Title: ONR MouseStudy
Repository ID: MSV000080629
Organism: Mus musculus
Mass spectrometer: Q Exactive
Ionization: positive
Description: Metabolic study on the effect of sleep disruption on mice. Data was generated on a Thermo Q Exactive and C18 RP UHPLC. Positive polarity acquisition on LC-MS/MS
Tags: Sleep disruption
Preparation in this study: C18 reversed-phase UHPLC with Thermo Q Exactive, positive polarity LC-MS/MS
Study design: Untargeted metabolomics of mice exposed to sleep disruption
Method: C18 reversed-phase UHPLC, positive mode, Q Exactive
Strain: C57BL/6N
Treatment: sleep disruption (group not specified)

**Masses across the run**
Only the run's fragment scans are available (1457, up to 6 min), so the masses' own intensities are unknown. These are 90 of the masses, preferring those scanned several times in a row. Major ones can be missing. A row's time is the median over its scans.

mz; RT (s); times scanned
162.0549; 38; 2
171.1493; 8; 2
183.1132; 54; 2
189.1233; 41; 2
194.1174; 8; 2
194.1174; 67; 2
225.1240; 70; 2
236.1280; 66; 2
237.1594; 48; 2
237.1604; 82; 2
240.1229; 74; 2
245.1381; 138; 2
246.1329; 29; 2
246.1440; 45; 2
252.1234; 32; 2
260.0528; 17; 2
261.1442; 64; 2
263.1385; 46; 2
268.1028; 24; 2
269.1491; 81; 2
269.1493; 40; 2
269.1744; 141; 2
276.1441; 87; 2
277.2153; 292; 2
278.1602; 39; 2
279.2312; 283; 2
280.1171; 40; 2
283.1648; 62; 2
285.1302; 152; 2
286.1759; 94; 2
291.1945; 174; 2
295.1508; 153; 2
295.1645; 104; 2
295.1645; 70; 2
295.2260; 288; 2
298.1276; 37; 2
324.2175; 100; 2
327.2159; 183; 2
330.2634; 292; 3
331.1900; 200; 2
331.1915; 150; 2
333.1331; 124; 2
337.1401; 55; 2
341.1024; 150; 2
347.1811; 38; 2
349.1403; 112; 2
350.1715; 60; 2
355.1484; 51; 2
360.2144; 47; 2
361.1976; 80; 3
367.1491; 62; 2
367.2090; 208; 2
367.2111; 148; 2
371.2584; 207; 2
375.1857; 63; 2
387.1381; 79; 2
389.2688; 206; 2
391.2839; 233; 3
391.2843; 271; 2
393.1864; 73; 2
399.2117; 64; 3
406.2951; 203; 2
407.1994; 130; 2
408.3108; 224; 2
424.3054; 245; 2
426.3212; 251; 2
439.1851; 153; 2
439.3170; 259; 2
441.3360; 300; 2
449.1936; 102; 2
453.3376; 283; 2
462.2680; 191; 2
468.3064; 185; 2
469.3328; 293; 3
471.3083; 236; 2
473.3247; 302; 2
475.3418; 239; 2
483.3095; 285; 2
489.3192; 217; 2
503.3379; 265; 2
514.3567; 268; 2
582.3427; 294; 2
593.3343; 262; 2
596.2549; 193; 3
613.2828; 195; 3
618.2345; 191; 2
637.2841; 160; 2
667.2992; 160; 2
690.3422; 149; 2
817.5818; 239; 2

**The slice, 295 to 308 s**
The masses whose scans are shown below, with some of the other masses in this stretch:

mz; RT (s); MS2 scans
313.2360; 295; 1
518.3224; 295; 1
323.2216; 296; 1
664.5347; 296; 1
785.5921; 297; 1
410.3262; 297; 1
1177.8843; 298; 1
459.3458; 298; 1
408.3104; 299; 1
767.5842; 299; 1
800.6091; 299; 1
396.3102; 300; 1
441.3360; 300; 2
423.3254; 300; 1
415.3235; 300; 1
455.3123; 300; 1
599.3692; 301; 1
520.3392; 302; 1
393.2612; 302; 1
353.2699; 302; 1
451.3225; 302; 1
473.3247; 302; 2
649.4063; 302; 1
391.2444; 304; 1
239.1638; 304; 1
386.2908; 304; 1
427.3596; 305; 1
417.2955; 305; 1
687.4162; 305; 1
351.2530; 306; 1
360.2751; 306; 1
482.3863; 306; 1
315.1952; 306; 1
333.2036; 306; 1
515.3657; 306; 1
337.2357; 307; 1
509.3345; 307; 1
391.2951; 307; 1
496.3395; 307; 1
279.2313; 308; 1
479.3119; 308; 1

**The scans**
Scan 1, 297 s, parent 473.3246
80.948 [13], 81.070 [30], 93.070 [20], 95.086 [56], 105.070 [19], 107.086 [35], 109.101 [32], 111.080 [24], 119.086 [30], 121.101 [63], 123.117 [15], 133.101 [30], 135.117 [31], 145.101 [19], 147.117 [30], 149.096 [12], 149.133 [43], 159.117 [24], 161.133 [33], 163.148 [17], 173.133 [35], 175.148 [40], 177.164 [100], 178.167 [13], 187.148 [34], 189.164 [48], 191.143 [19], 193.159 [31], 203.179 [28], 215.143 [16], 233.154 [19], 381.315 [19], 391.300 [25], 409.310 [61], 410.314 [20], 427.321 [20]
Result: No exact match. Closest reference: a known compound, C=C(C)C1CCC2(C(=O)O)CCC3(C)C(CCC4C5(C)CCC(=O)C(C)(C)C5C(O)CC43C)C12 ([M+H]+ 471.3469), shifted by +1.9793 (+O -CH2). Ion C29H45O5+, neutral C29H44O5. The formula is firmer than the structure.
Fragment ions:
  81.070: C6H9+
  93.070: C7H9+
  95.086: C7H11+
  105.070: C8H9+
  107.086: C8H11+
  109.101: C8H13+
  111.080: C7H11O+
  119.086: C9H11+
  123.117: C9H15+
  135.117: C10H15+
  145.101: C11H13+
  147.117: C11H15+
  149.096: C10H13O+
  149.133: C11H17+
  159.117: C12H15+
  161.133: C12H17+
  163.148: C12H19+
  173.133: C13H17+
  175.148: C13H19+
  177.164: C13H21+
  187.148: C14H19+
  189.164: C14H21+
  191.143: C13H19O+
  193.159: C13H21O+
  203.179: C15H23+
  215.143: C15H19O+
  233.154: C15H21O2+
  391.300: C28H39O+
  409.310: C28H41O2+ (loss of CH2O2 + H2O)

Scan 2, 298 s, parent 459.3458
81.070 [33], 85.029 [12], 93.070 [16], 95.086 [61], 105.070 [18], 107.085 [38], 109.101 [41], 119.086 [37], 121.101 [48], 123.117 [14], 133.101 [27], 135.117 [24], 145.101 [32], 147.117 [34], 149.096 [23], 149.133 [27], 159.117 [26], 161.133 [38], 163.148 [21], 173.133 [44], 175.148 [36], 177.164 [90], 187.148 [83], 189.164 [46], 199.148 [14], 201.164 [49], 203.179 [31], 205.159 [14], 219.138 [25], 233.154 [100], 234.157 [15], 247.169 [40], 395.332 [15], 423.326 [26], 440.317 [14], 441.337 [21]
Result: Ion C29H47O4+, likely [M+H]+ of C29H46O4; structure open. (p = 0.97). Class: Prenol lipids.
Fragment ions:
  81.070: C6H9+
  85.029: C4H5O2+
  93.070: C7H9+
  95.086: C7H11+
  105.070: C8H9+
  107.085: C8H11+
  109.101: C8H13+
  119.086: C9H11+
  123.117: C9H15+
  135.117: C10H15+
  145.101: C11H13+
  147.117: C11H15+
  149.096: C10H13O+
  149.133: C11H17+
  159.117: C12H15+
  161.133: C12H17+
  163.148: C12H19+
  173.133: C13H17+
  175.148: C13H19+
  177.164: C13H21+
  187.148: C14H19+
  189.164: C14H21+
  199.148: C15H19+
  201.164: C15H21+
  203.179: C15H23+
  205.159: C14H21O+
  219.138: C14H19O2+
  233.154: C15H21O2+
  247.169: C16H23O2+
  395.332: C28H43O+ (loss of CH2O2 + H2O)
  423.326: C29H43O2+ (loss of 2 H2O)
  441.337: C29H45O3+ (loss of H2O)

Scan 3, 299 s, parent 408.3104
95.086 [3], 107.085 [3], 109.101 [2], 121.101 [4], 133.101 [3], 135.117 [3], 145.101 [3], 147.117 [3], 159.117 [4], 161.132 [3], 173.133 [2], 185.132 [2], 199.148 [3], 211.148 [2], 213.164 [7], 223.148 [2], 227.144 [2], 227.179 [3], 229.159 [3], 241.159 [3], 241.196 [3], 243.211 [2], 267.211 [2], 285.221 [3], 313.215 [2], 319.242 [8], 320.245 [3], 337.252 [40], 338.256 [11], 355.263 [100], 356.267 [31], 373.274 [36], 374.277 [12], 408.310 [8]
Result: The ion is C24H42NO4+. (p = 1.00). Class: Steroids and steroid derivatives.
Fragment ions:
  213.164: C16H21+
  319.242: C24H31+
  337.252: C24H33O+
  355.263: C24H35O2+ (loss of 2 H2O + NH3)
  373.274: C24H37O3+ (loss of H2O + NH3)
  408.310: C24H42NO4+ (precursor)

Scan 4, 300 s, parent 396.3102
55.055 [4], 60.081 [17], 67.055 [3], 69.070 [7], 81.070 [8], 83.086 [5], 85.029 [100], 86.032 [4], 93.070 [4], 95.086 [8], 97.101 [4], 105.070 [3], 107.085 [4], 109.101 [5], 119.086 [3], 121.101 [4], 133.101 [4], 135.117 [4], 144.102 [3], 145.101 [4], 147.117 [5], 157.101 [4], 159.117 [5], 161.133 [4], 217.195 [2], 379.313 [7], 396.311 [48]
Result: The ion is C23H42NO4+. (p = 1.00). Class: Fatty Acyls.
Fragment ions:
  60.081: C3H10N+
  69.070: C5H9+
  81.070: C6H9+
  83.086: C6H11+
  85.029: C4H5O2+
  95.086: C7H11+
  97.101: C7H13+
  107.085: C8H11+
  109.101: C8H13+
  147.117: C11H15+
  159.117: C12H15+
  161.133: C12H17+
  396.311: C23H42NO4+ (precursor)

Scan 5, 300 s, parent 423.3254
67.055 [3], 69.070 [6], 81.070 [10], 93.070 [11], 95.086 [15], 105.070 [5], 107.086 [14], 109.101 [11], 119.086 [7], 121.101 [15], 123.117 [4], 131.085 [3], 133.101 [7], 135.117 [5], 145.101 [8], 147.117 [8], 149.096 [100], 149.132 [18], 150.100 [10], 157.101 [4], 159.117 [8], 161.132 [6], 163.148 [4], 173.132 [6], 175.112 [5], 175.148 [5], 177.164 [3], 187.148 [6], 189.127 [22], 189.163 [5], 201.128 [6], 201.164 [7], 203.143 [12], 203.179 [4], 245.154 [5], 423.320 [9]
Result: Comes out with scan 2, and the two masses fit one molecule, C29H46O4, as [M+H]+ there and [M+H-2H2O]+ here. The ion is then C29H43O2+.
Fragment ions:
  69.070: C5H9+
  81.070: C6H9+
  93.070: C7H9+
  95.086: C7H11+
  105.070: C8H9+
  107.086: C8H11+
  109.101: C8H13+
  119.086: C9H11+
  123.117: C9H15+
  135.117: C10H15+
  145.101: C11H13+
  147.117: C11H15+
  149.096: C10H13O+
  149.132: C11H17+
  157.101: C12H13+
  159.117: C12H15+
  161.132: C12H17+
  173.132: C13H17+
  175.112: C12H15O+
  175.148: C13H19+
  187.148: C14H19+
  189.127: C13H17O+
  189.163: C14H21+
  201.128: C14H17O+
  201.164: C15H21+
  203.143: C14H19O+
  245.154: C16H21O2+

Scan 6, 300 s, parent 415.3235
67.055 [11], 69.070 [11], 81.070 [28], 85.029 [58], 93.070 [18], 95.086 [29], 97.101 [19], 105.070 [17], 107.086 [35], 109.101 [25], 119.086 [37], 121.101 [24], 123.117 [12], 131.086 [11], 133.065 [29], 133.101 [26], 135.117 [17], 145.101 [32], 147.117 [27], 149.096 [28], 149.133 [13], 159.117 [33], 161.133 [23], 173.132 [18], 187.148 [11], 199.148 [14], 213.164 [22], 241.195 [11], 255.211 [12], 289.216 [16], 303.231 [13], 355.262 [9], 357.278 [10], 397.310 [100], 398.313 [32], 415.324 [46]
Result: The ion is C27H43O3+. (p = 1.00). Class: Steroids and steroid derivatives.
Ranked candidates for C27H46O5 [M+H-2H2O]+:
  CC(CCC(=O)OCCCO)C1CCC2C3CCC4CC(O)CCC4(C)C3CC(O)C12C: 0.10
  not listed: 0.90
Fragment ions:
  67.055: C5H7+
  69.070: C5H9+
  81.070: C6H9+
  85.029: C4H5O2+
  93.070: C7H9+
  95.086: C7H11+
  97.101: C7H13+
  105.070: C8H9+
  107.086: C8H11+
  109.101: C8H13+
  119.086: C9H11+
  123.117: C9H15+
  131.086: C10H11+
  133.065: C9H9O+
  135.117: C10H15+
  145.101: C11H13+
  147.117: C11H15+
  149.096: C10H13O+
  149.133: C11H17+
  159.117: C12H15+
  161.133: C12H17+
  173.132: C13H17+
  187.148: C14H19+
  199.148: C15H19+
  213.164: C16H21+
  241.195: C18H25+
  255.211: C19H27+
  289.216: C19H29O2+
  303.231: C20H31O2+
  355.262: C24H35O2+ (loss of C3H8O)
  357.278: C24H37O2+ (loss of C3H6O)
  397.310: C27H41O2+ (loss of H2O)
  415.324: C27H43O3+ (precursor)

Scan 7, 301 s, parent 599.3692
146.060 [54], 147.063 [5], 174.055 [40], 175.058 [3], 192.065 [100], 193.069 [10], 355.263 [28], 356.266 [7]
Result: Ion C34H51N2O7+, likely [M+NH4]+ of C34H47NO7; structure open. (p = 0.98). Class: Steroids and steroid derivatives.
Ranked candidates for C34H47NO7 [M+NH4]+:
  CC(CCC(=O)O)C1CCC2C3C(O)CC4CC(OC(=O)CC5C(=O)Nc6ccccc65)CCC4(C)C3CC(O)C12C (in silico): 0.15
  not listed: 0.85
Fragment ions:
  146.060: C9H8NO+
  174.055: C10H8NO2+
  192.065: C10H10NO3+
  355.263: C24H35O2+

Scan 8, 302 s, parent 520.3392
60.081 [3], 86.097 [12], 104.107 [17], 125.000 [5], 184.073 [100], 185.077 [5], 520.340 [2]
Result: LPC 18:2, C26H50NO7P, [M+H]+; lysophosphatidylcholine by its class-specific fragments.
Fragment ions:
  86.097: C5H12N+
  104.107: C5H14NO+
  125.000: C2H6O4P+
  184.073: C5H15NO4P+
  520.340: C26H51NO7P+ (precursor)

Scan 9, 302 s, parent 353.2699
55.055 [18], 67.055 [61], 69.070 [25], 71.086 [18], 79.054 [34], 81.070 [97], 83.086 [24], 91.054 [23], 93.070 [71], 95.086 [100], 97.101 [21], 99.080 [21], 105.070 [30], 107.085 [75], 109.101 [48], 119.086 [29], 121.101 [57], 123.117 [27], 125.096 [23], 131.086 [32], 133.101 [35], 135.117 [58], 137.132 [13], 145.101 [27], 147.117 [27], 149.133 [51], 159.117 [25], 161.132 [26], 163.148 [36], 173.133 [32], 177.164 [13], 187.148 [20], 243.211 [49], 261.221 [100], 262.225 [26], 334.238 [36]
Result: Ion C21H37O4+, likely [M+H]+ of C21H36O4; structure open. (p = 0.94). Class: Fatty Acyls.
Fragment ions:
  55.055: C4H7+
  67.055: C5H7+
  69.070: C5H9+
  71.086: C5H11+
  79.054: C6H7+
  81.070: C6H9+
  83.086: C6H11+
  91.054: C7H7+
  93.070: C7H9+
  95.086: C7H11+
  97.101: C7H13+
  99.080: C6H11O+
  105.070: C8H9+
  107.085: C8H11+
  109.101: C8H13+
  119.086: C9H11+
  123.117: C9H15+
  125.096: C8H13O+
  131.086: C10H11+
  135.117: C10H15+
  137.132: C10H17+
  145.101: C11H13+
  147.117: C11H15+
  149.133: C11H17+
  159.117: C12H15+
  161.132: C12H17+
  163.148: C12H19+
  173.133: C13H17+
  177.164: C13H21+
  187.148: C14H19+
  243.211: C18H27+
  261.221: C18H29O+ (loss of C3H8O3)

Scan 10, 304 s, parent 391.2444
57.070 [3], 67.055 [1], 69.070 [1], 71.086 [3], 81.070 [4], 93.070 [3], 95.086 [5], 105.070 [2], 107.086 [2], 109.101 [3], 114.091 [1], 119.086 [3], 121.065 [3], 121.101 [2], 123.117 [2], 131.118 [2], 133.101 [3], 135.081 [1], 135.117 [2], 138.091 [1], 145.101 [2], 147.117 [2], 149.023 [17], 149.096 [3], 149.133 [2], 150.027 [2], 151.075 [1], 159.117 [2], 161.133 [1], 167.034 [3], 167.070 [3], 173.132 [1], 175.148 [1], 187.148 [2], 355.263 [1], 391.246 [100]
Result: Ion C21H36NaO5+, likely [M+Na]+ of C21H36O5; structure open. (p = 0.91).
Fragment ions:
  57.070: C4H9+
  67.055: C5H7+
  69.070: C5H9+
  71.086: C5H11+
  81.070: C6H9+
  93.070: C7H9+
  95.086: C7H11+
  105.070: C8H9+
  107.086: C8H11+
  109.101: C8H13+
  119.086: C9H11+
  121.065: C8H9O+
  123.117: C9H15+
  135.081: C9H11O+
  135.117: C10H15+
  145.101: C11H13+
  147.117: C11H15+
  149.023: C8H5O3+
  149.096: C10H13O+
  149.133: C11H17+
  151.075: C9H11O2+
  159.117: C12H15+
  161.133: C12H17+
  167.034: C8H7O4+
  167.070: C9H11O3+
  173.132: C13H17+
  175.148: C13H19+
  187.148: C14H19+
  391.246: C21H36NaO5+ (precursor)

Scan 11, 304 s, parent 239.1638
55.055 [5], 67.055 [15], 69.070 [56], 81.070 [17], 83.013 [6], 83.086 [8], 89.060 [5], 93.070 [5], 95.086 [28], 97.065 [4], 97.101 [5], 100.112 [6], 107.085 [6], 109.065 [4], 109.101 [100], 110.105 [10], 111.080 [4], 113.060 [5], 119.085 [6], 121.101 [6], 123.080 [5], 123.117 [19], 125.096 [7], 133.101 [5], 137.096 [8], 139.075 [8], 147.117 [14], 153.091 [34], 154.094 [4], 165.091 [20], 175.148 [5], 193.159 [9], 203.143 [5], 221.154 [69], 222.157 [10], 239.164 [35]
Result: The ion is C14H23O3+. (p = 1.00).
Fragment ions:
  55.055: C4H7+
  67.055: C5H7+
  69.070: C5H9+
  81.070: C6H9+
  83.013: C4H3O2+
  83.086: C6H11+
  93.070: C7H9+
  95.086: C7H11+
  97.065: C6H9O+
  97.101: C7H13+
  107.085: C8H11+
  109.101: C8H13+
  111.080: C7H11O+
  113.060: C6H9O2+
  119.085: C9H11+
  123.080: C8H11O+
  123.117: C9H15+
  125.096: C8H13O+
  137.096: C9H13O+
  139.075: C8H11O2+
  147.117: C11H15+ (loss of C3H8O3)
  153.091: C9H13O2+ (loss of C5H10O)
  165.091: C10H13O2+ (loss of C4H10O)
  175.148: C13H19+ (loss of CH2O2 + H2O)
  193.159: C13H21O+ (loss of CH2O2)
  203.143: C14H19O+ (loss of 2 H2O)
  221.154: C14H21O2+ (loss of H2O)
  239.164: C14H23O3+ (precursor)

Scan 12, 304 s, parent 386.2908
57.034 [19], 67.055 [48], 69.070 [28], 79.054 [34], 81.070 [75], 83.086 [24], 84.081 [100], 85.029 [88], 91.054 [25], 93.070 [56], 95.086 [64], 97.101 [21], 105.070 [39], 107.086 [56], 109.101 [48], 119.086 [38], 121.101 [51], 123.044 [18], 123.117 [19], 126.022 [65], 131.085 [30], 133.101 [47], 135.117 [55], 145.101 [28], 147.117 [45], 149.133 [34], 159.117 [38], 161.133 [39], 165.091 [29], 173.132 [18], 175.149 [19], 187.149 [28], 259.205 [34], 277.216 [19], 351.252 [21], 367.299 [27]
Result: Appears at about the same time as scan 10, and together they fit one molecule, C21H36O5, as [M+Na]+ there and [M+NH4]+ here. That would make the ion C21H40NO5+.
Fragment ions:
  57.034: C3H5O+
  67.055: C5H7+
  69.070: C5H9+
  79.054: C6H7+
  81.070: C6H9+
  83.086: C6H11+
  85.029: C4H5O2+
  91.054: C7H7+
  93.070: C7H9+
  95.086: C7H11+
  97.101: C7H13+
  105.070: C8H9+
  107.086: C8H11+
  109.101: C8H13+
  119.086: C9H11+
  123.044: C7H7O2+
  123.117: C9H15+
  131.085: C10H11+
  135.117: C10H15+
  145.101: C11H13+
  147.117: C11H15+
  149.133: C11H17+
  159.117: C12H15+
  161.133: C12H17+
  165.091: C10H13O2+
  173.132: C13H17+
  175.149: C13H19+
  187.149: C14H19+
  259.205: C18H27O+
  277.216: C18H29O2+
  351.252: C21H35O4+ (loss of H2O + NH3)

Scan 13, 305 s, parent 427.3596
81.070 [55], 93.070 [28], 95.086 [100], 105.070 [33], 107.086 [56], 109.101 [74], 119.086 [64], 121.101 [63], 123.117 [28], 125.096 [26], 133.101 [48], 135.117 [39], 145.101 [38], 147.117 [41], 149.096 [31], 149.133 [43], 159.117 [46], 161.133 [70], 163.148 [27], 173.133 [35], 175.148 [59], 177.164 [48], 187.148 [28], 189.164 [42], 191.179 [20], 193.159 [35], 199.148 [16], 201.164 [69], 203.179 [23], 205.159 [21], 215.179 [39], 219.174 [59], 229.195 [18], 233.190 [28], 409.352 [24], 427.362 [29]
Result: The ion is C29H47O2+. (p = 1.00).
Fragment ions:
  81.070: C6H9+
  93.070: C7H9+
  95.086: C7H11+
  105.070: C8H9+
  107.086: C8H11+
  109.101: C8H13+
  119.086: C9H11+
  123.117: C9H15+
  125.096: C8H13O+
  135.117: C10H15+
  145.101: C11H13+
  147.117: C11H15+
  149.096: C10H13O+
  149.133: C11H17+
  159.117: C12H15+
  161.133: C12H17+
  163.148: C12H19+
  173.133: C13H17+
  175.148: C13H19+
  177.164: C13H21+
  187.148: C14H19+
  189.164: C14H21+
  191.179: C14H23+
  193.159: C13H21O+
  199.148: C15H19+
  201.164: C15H21+
  203.179: C15H23+
  205.159: C14H21O+
  215.179: C16H23+
  219.174: C15H23O+
  229.195: C17H25+
  233.190: C16H25O+
  427.362: C29H47O2+ (precursor)

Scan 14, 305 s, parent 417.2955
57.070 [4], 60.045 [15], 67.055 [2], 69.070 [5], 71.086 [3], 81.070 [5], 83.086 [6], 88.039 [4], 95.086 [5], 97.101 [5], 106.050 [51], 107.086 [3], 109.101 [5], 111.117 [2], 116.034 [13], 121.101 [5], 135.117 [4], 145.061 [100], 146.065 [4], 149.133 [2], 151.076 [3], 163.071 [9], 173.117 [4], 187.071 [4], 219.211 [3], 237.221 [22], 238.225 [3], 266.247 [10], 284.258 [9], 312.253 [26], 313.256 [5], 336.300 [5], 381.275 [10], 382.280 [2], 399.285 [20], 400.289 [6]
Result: Ion C21H41N2O6+, likely [M+H]+ of C21H40N2O6; structure open. (p = 1.00). Class: Carboxylic acids and derivatives.
Ranked candidates for C21H40N2O6 [M+H]+:
  CCCCCCCCCCCCCC(O)CC(=O)NCC(=O)NC(CO)C(=O)O (in silico): 0.15
  CC(C)CCCCCCCCCCC(O)CC(=O)NCC(=O)NC(CO)C(=O)O (in silico): 0.06
  not listed: 0.79
Fragment ions:
  60.045: C2H6NO+
  69.070: C5H9+
  81.070: C6H9+
  83.086: C6H11+
  88.039: C3H6NO2+
  95.086: C7H11+
  97.101: C7H13+
  106.050: C3H8NO3+
  109.101: C8H13+
  116.034: C4H6NO3+
  145.061: C5H9N2O3+
  163.071: C5H11N2O4+
  173.117: C9H17O3+
  237.221: C16H29O+
  266.247: C17H32NO+
  284.258: C17H34NO2+
  312.253: C18H34NO3+
  381.275: C21H37N2O4+ (loss of 2 H2O)
  399.285: C21H39N2O5+ (loss of H2O)

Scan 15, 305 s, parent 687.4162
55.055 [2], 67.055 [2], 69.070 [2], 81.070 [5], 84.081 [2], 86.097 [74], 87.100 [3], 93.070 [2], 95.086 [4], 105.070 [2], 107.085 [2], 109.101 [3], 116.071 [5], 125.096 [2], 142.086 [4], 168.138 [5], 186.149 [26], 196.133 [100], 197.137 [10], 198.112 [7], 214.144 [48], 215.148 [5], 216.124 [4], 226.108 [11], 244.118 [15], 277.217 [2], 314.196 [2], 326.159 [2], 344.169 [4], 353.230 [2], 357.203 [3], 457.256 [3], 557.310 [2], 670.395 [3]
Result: Ion C33H59N4O11+, likely [M+NH4]+ of C33H55N3O11; structure open. (p = 0.92). Class: Peptidomimetics.
Ranked candidates for C33H55N3O11 [M+NH4]+:
  CC(C)C1OC(=O)C(C(C)C)N(C)C(=O)C(C(C)C)OC(=O)C(C(C)C(=O)O)N(C)C(=O)C(C(C)C)OC(=O)C(C(C)C)N(C)C1=O (in silico): 0.20
  CC(C)C1OC(=O)C(C(C)C)N(C)C(=O)C(C(C)C)OC(=O)C(C(C)C)N(C)C(=O)C(C(C)C(=O)O)OC(=O)C(C(C)C)N(C)C1=O (in silico): 0.03
  not listed: 0.77
Fragment ions:
  81.070: C6H9+
  86.097: C5H12N+
  95.086: C7H11+
  116.071: C5H10NO2+
  168.138: C10H18NO+
  186.149: C10H20NO2+
  196.133: C11H18NO2+
  198.112: C10H16NO3+
  214.144: C11H20NO3+
  226.108: C11H16NO4+
  244.118: C11H18NO5+

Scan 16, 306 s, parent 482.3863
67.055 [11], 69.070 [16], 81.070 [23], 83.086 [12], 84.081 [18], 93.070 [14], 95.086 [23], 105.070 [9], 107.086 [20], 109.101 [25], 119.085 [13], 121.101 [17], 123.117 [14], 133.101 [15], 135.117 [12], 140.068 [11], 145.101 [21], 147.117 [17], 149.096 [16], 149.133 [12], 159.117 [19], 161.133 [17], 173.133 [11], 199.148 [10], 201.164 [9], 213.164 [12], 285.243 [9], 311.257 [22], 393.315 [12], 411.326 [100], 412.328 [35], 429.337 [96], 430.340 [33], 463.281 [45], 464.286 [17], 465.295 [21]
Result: Ion C28H52NO5+, likely [M+NH4]+ of C28H48O5; structure open. (p = 0.97). Class: Steroids and steroid derivatives.
Ranked candidates for C28H48O5 [M+NH4]+:
  CC(CCC(C)C1CCC2C3C(O)CC4CC(O)CCC4(C)C3CC(O)C12C)C(C)C(=O)O: 0.05
  CCC1C(O)C2C3CCC(C(C)CC(C)C(=O)O)C3(C)C(O)CC2C2(C)CCC(O)CC12C: 0.04
  CCC1C2CC(O)CCC2(C)C2CC(O)C3(C)C(C(C)CC(C)C(=O)O)CCC3C2C1(C)O: 0.03
  not listed: 0.88
Fragment ions:
  67.055: C5H7+
  69.070: C5H9+
  81.070: C6H9+
  83.086: C6H11+
  93.070: C7H9+
  95.086: C7H11+
  105.070: C8H9+
  107.086: C8H11+
  109.101: C8H13+
  119.085: C9H11+
  123.117: C9H15+
  135.117: C10H15+
  145.101: C11H13+
  147.117: C11H15+
  149.096: C10H13O+
  149.133: C11H17+
  159.117: C12H15+
  161.133: C12H17+
  173.133: C13H17+
  199.148: C15H19+
  201.164: C15H21+
  213.164: C16H21+
  285.243: C17H33O3+
  311.257: C19H35O3+
  393.315: C28H41O+
  411.326: C28H43O2+
  429.337: C28H45O3+ (loss of 2 H2O + NH3)

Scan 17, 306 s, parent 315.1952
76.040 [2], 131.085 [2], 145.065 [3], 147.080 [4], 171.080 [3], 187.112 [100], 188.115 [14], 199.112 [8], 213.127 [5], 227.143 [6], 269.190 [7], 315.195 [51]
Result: C20H26O3, seen as [M+H]+. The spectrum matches 1,4a-dimethyl-9-oxo-7-propan-2-yl-3,4,10,10a-tetrahydro-2H-phenanthrene-1-carboxylic acid, CC(C)c1ccc2c(c1)C(=O)CC1C(C)(C(=O)O)CCCC21C (MSI level 2). Class: Lipids and lipid-like molecules > Prenol lipids.
Fragment ions:
  131.085: C10H11+
  145.065: C10H9O+
  147.080: C10H11O+
  171.080: C12H11O+
  187.112: C13H15O+
  199.112: C14H15O+
  213.127: C15H17O+
  227.143: C16H19O+ (loss of C4H8O2)
  269.190: C19H25O+ (loss of CH2O2)
  315.195: C20H27O3+ (precursor)

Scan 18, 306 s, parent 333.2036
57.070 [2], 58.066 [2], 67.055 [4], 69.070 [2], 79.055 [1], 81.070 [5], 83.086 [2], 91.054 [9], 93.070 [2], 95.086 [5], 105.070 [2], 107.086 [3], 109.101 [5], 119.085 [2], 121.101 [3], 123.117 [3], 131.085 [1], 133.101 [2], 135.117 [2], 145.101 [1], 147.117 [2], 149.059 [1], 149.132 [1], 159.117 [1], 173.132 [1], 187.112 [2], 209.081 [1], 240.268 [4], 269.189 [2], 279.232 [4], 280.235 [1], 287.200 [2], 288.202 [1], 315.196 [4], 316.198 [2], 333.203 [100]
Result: The ion is C20H29O4+. Possibly formed in the source. (p = 0.94).
Fragment ions:
  57.070: C4H9+
  67.055: C5H7+
  69.070: C5H9+
  79.055: C6H7+
  81.070: C6H9+
  83.086: C6H11+
  91.054: C7H7+
  93.070: C7H9+
  95.086: C7H11+
  105.070: C8H9+
  107.086: C8H11+
  109.101: C8H13+
  119.085: C9H11+
  123.117: C9H15+
  131.085: C10H11+
  135.117: C10H15+
  145.101: C11H13+
  147.117: C11H15+
  149.059: C9H9O2+
  149.132: C11H17+
  159.117: C12H15+
  173.132: C13H17+
  187.112: C13H15O+
  209.081: C11H13O4+
  269.189: C19H25O+ (loss of CH2O2 + H2O)
  287.200: C19H27O2+ (loss of CH2O2)
  315.196: C20H27O3+ (loss of H2O)
  333.203: C20H29O4+ (precursor)

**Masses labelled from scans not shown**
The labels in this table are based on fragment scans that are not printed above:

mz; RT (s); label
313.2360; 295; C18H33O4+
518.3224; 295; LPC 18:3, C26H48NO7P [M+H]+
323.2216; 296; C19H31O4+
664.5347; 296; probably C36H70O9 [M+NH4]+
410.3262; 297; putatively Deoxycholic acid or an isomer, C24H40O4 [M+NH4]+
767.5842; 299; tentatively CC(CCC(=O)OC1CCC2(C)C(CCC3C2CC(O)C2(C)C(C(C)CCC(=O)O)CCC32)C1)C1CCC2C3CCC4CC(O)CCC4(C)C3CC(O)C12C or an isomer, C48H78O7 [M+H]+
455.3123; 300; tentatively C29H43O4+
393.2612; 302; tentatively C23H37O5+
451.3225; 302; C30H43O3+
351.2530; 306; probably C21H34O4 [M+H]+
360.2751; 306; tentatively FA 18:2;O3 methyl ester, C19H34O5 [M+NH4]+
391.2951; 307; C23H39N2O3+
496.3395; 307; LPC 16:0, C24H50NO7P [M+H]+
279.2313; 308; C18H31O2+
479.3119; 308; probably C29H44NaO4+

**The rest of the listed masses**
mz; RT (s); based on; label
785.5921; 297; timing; probably [2M+H]+ of the molecule that gives 410.3262 (putatively Deoxycholic acid or an isomer)
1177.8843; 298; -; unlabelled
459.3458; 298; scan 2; probably C29H46O4 [M+H]+
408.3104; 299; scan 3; C24H42NO4+
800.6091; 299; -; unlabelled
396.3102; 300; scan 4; C23H42NO4+
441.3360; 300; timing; probably [M+H-H2O]+ of the molecule that gives 459.3458 (C29H46O4)
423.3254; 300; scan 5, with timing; probably [M+H-2H2O]+ of the molecule that gives 459.3458 (C29H46O4)
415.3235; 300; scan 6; C27H43O3+
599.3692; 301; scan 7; probably C34H47NO7 [M+NH4]+
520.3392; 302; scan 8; LPC 18:2, C26H50NO7P [M+H]+
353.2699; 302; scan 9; probably C21H36O4 [M+H]+
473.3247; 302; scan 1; probably C29H44O5 [M+H]+
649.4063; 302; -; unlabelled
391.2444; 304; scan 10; probably C21H36O5 [M+Na]+
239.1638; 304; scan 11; C14H23O3+
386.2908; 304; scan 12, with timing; probably [M+NH4]+ of the molecule that gives 391.2444 (C21H36O5)
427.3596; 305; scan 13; C29H47O2+
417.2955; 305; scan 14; probably C21H40N2O6 [M+H]+
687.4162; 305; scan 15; probably C33H55N3O11 [M+NH4]+
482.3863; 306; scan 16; probably C28H48O5 [M+NH4]+
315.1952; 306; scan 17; putatively 1,4a-dimethyl-9-oxo-7-propan-2-yl-3,4,10,10a-tetrahydro-2H-phenanthrene-1-carboxylic acid, C20H26O3 [M+H]+
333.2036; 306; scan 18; probably C20H29O4+
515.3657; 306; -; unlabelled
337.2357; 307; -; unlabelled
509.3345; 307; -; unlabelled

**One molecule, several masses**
- At 297 s, 2 masses probably come from one molecule, putatively Deoxycholic acid or an isomer (C24H40O4): 410.3262 [M+NH4]+ and 785.5921 [2M+H]+.
- At 298 s, 3 masses probably come from one molecule, C29H46O4: 459.3458 [M+H]+, 441.3360 [M+H-H2O]+ and 423.3254 [M+H-2H2O]+.
- At 304 s, 2 masses probably come from one molecule, C21H36O5: 391.2444 [M+Na]+ and 386.2908 [M+NH4]+.